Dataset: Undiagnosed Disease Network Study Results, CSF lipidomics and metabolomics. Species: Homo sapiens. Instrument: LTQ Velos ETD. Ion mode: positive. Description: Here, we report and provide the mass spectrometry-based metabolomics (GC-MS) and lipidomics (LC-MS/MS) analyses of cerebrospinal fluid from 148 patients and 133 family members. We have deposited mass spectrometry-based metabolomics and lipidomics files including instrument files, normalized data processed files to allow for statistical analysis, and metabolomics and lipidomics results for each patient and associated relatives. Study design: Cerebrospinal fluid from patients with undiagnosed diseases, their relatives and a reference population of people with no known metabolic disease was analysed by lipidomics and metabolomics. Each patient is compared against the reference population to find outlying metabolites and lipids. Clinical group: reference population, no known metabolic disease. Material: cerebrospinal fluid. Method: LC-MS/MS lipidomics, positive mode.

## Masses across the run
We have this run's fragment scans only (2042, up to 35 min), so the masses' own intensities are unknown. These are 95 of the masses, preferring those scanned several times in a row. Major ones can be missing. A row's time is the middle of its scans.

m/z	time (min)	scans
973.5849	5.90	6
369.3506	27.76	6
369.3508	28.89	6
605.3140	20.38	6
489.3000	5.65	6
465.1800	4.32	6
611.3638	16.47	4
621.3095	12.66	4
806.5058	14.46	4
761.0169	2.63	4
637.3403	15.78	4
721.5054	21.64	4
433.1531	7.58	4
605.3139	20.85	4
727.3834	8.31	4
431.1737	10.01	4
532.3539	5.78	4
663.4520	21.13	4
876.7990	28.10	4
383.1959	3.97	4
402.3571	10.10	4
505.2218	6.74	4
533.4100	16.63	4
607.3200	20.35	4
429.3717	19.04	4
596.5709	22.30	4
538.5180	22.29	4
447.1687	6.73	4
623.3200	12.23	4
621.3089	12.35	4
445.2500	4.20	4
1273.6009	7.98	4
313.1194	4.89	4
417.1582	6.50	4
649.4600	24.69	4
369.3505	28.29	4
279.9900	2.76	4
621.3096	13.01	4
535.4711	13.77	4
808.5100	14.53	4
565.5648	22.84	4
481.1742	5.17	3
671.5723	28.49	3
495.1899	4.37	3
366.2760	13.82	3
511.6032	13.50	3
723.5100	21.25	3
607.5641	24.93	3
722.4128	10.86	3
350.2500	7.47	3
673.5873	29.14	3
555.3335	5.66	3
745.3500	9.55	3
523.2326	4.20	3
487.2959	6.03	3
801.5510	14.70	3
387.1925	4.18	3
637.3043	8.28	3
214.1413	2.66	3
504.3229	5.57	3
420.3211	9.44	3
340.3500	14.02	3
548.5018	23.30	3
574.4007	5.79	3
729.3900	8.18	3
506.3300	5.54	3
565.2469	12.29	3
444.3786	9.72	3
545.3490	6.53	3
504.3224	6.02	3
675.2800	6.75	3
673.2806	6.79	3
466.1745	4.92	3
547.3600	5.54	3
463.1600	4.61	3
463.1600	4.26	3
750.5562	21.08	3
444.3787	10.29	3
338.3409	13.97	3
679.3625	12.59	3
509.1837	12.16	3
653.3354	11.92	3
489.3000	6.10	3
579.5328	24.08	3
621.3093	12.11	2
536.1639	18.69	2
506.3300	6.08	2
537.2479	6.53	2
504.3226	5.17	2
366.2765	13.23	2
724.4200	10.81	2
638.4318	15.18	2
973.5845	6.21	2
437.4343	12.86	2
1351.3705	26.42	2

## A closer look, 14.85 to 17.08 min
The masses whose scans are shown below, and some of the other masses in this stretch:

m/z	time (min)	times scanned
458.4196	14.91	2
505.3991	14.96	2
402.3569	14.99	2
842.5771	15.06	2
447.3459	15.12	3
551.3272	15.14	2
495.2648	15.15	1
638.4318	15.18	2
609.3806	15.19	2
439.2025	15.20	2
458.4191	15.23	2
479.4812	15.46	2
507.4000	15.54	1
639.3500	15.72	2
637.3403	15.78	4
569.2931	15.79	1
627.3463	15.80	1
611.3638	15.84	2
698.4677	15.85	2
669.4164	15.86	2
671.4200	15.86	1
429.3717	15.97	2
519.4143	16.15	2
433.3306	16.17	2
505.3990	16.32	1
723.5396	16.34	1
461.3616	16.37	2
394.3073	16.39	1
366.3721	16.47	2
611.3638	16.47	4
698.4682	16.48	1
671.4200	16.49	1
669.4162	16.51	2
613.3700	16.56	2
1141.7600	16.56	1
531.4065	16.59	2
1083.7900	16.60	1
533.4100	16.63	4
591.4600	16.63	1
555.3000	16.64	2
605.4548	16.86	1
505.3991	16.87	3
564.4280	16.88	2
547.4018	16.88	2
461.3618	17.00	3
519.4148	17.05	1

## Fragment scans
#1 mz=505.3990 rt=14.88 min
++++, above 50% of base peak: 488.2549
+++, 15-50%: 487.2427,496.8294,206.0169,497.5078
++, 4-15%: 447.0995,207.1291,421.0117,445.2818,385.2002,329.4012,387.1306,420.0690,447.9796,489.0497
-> Tentative composition C30H53N2O4+. A better scan would help confirm this. Some main peaks are unassigned, so the spectrum may be mixed.

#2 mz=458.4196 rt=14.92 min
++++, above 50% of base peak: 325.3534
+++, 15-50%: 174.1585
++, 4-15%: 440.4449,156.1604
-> Tentative composition C27H56NO4+. A better scan would help confirm this.

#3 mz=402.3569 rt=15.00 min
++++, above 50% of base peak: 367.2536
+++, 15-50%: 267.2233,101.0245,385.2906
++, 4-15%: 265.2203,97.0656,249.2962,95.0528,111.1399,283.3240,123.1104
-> Composition C23H48NO4+; not identified further. A better scan would help confirm this. Some main peaks are unassigned, so the spectrum may be mixed.

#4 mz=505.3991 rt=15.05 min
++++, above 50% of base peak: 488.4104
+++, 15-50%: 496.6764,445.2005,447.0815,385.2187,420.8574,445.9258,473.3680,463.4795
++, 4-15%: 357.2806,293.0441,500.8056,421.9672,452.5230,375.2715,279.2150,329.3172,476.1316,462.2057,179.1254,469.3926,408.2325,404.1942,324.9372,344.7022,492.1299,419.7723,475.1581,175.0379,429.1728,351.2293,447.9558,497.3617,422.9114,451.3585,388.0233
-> Tentative composition C30H53N2O4+. A better scan would help confirm this. Some main peaks are unassigned, so the spectrum may be mixed.

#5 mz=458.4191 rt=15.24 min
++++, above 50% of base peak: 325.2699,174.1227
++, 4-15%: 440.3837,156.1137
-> Composition C27H56NO4+; not identified further. A better scan would help confirm this. Some main peaks are unassigned, so the spectrum may be mixed.

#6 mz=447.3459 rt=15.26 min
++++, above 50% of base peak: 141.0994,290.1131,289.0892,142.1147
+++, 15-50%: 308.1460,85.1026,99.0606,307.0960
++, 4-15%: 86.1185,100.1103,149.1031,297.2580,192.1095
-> Tentative composition C28H47O4+. Some main peaks are unassigned, so the spectrum may be mixed.

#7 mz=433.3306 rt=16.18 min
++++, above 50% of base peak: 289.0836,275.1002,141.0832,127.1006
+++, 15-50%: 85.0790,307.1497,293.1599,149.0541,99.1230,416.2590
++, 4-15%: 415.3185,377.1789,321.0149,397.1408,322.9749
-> Tentative composition C27H45O4+. A better scan would help confirm this. Some main peaks are unassigned, so the spectrum may be mixed.

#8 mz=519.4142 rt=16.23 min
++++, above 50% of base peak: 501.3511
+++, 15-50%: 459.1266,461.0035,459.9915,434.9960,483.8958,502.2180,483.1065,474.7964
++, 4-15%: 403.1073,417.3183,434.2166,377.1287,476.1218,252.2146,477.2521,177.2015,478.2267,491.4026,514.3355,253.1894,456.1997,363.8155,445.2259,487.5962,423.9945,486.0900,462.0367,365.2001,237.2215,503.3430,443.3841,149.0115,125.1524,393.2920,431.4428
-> Tentative composition C31H55N2O4+. A better scan would help confirm this. Some main peaks are unassigned, so the spectrum may be mixed.

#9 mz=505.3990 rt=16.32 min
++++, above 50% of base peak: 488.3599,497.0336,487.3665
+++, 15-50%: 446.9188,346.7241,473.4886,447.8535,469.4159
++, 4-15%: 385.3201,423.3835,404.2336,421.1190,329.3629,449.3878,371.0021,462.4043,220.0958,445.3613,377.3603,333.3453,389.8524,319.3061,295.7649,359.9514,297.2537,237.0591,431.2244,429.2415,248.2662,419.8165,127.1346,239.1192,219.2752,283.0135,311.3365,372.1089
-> Tentative composition C30H53N2O4+. A better scan would help confirm this.

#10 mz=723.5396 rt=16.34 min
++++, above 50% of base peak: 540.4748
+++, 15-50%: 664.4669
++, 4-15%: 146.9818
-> A weak lead: SM 34:2;O2, C39H77N2O6P, [M+Na]+. Confidence 0.55.
Peaks: 146.9818: C2H5NaO4P+ | 664.4669: C36H68NNaO6P+ loss of C3H9N

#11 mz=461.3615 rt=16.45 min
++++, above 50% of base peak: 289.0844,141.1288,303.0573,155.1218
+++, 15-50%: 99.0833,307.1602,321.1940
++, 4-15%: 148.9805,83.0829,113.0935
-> Composition C29H49O4+; not identified further. A better scan would help confirm this. Some main peaks are unassigned, so the spectrum may be mixed.

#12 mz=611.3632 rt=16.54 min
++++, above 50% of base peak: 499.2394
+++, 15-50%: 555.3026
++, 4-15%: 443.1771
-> Tentative composition C40H52O3P+. Confidence 0.66.
Peaks: 443.1771: C28H28O3P+ | 499.2394: C32H36O3P+ | 555.3026: C36H44O3P+ loss of C4H8
Chance of each structure for C40H51O3P [M+H]+: CC(C)(C)c1ccc(OP(Oc2ccc(-c3ccccc3)cc2)Oc2ccc(C(C)(C)C)cc2C(C)(C)C)c(C(C)(C)C)c1 (in silico), p=10% | not listed, p=90%

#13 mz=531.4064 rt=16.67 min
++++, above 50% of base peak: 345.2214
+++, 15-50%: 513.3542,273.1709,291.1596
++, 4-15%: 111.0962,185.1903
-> Tentative composition C30H59O5S+. A better scan would help confirm this. Some main peaks are unassigned, so the spectrum may be mixed.

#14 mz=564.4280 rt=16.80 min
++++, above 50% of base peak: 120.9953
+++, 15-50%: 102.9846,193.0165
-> Ion C30H62NO6S+, likely [M+NH4]+ of C30H58O6S; structure open. Confidence 0.83.
Peaks: 102.9846: C3H3O2S+ | 120.9953: C3H5O3S+ | 193.0165: C6H9O5S+
Chance of each structure for C30H58O6S [M+NH4]+: Propanoic acid, 3,3'-sulfonylbis-, didodecyl ester, CCCCCCCCCCCCOC(=O)CCS(=O)(=O)CCC(=O)OCCCCCCCCCCCC, p=46% | not listed, p=54%

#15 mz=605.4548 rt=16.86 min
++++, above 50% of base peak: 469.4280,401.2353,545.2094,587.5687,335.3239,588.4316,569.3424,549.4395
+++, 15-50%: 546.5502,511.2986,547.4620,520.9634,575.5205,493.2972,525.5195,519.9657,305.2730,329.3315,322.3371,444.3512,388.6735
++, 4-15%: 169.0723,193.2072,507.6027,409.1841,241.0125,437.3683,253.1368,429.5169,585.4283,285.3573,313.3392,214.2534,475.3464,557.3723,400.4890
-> Tentative composition C40H61O4+. A better scan would help confirm this.

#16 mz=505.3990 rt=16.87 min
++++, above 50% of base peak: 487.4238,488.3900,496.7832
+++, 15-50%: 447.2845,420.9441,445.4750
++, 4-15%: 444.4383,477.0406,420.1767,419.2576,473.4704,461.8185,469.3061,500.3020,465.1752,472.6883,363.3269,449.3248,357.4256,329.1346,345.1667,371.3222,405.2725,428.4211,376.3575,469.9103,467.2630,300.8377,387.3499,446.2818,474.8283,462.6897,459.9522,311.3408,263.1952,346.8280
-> Tentative composition C30H53N2O4+. A better scan would help confirm this. Some main peaks are unassigned, so the spectrum may be mixed.

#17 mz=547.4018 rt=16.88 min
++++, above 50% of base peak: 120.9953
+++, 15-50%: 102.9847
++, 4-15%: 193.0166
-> Elutes with scan 14, and the two masses fit one molecule, C30H58O6S, as [M+NH4]+ there and [M+H]+ here. That would make the ion C30H59O6S+.
Peaks: 102.9847: C3H3O2S+ | 120.9953: C3H5O3S+ | 193.0166: C6H9O5S+

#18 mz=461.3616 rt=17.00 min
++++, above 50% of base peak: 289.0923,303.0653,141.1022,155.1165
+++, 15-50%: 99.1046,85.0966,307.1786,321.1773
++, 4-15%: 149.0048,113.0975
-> Tentative composition C29H49O4+. A better scan would help confirm this. Some main peaks are unassigned, so the spectrum may be mixed.

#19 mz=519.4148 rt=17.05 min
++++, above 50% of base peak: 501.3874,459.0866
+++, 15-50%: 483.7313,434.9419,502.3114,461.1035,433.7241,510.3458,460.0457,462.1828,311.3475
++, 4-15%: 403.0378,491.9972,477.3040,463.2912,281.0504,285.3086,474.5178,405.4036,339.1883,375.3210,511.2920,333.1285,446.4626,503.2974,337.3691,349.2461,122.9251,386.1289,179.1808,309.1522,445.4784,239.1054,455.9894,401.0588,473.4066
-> Tentative composition C31H55N2O4+. A better scan would help confirm this. Some main peaks are unassigned, so the spectrum may be mixed.

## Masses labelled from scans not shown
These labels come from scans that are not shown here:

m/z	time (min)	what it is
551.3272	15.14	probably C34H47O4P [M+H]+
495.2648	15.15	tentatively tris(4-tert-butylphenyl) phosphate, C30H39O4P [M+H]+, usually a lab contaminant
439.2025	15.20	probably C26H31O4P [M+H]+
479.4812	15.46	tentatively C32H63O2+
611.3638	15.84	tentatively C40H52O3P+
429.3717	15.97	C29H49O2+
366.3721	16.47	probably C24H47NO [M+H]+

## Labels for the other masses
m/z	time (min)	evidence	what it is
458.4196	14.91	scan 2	tentatively C27H56NO4+
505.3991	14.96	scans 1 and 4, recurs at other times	tentatively C30H53N2O4+ (the spectrum may be mixed) (perhaps background, or a peak's tail)
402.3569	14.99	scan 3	probably C23H48NO4+ (the spectrum may be mixed)
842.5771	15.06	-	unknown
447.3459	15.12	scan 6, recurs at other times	tentatively C28H47O4+ (the spectrum may be mixed) (perhaps background, or a peak's tail)
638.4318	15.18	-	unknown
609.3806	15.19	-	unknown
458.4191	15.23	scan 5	probably C27H56NO4+ (the spectrum may be mixed)
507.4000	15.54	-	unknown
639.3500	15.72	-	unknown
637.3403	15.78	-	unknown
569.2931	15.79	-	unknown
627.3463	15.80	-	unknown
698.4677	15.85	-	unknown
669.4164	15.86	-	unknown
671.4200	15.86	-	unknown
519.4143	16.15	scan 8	tentatively C31H55N2O4+ (the spectrum may be mixed)
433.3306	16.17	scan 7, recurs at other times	tentatively C27H45O4+ (the spectrum may be mixed) (perhaps background, or a peak's tail)
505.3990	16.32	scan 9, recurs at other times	tentatively C30H53N2O4+ (perhaps background, or a peak's tail)
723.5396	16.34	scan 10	tentatively SM 34:2;O2, C39H77N2O6P [M+Na]+
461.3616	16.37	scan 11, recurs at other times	probably C29H49O4+ (the spectrum may be mixed) (perhaps background, or a peak's tail)
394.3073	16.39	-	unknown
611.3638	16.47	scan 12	tentatively C40H52O3P+
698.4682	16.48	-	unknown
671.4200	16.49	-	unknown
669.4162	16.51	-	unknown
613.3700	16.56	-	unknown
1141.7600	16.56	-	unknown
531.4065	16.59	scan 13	tentatively C30H59O5S+ (the spectrum may be mixed)
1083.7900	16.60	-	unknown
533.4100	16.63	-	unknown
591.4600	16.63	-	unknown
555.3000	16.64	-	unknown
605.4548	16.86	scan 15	tentatively C40H61O4+
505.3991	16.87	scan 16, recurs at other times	tentatively C30H53N2O4+ (the spectrum may be mixed) (perhaps background, or a peak's tail)
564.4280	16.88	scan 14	probably C30H58O6S [M+NH4]+
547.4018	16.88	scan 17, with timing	probably [M+H]+ of the molecule that gives 564.4280 (C30H58O6S)
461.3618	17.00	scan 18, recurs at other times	tentatively C29H49O4+ (the spectrum may be mixed) (perhaps background, or a peak's tail)
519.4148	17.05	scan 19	tentatively C31H55N2O4+ (the spectrum may be mixed)

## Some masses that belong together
- At 16.88 min, 2 masses probably come from one molecule, C30H58O6S: 564.4280 [M+NH4]+ and 547.4018 [M+H]+.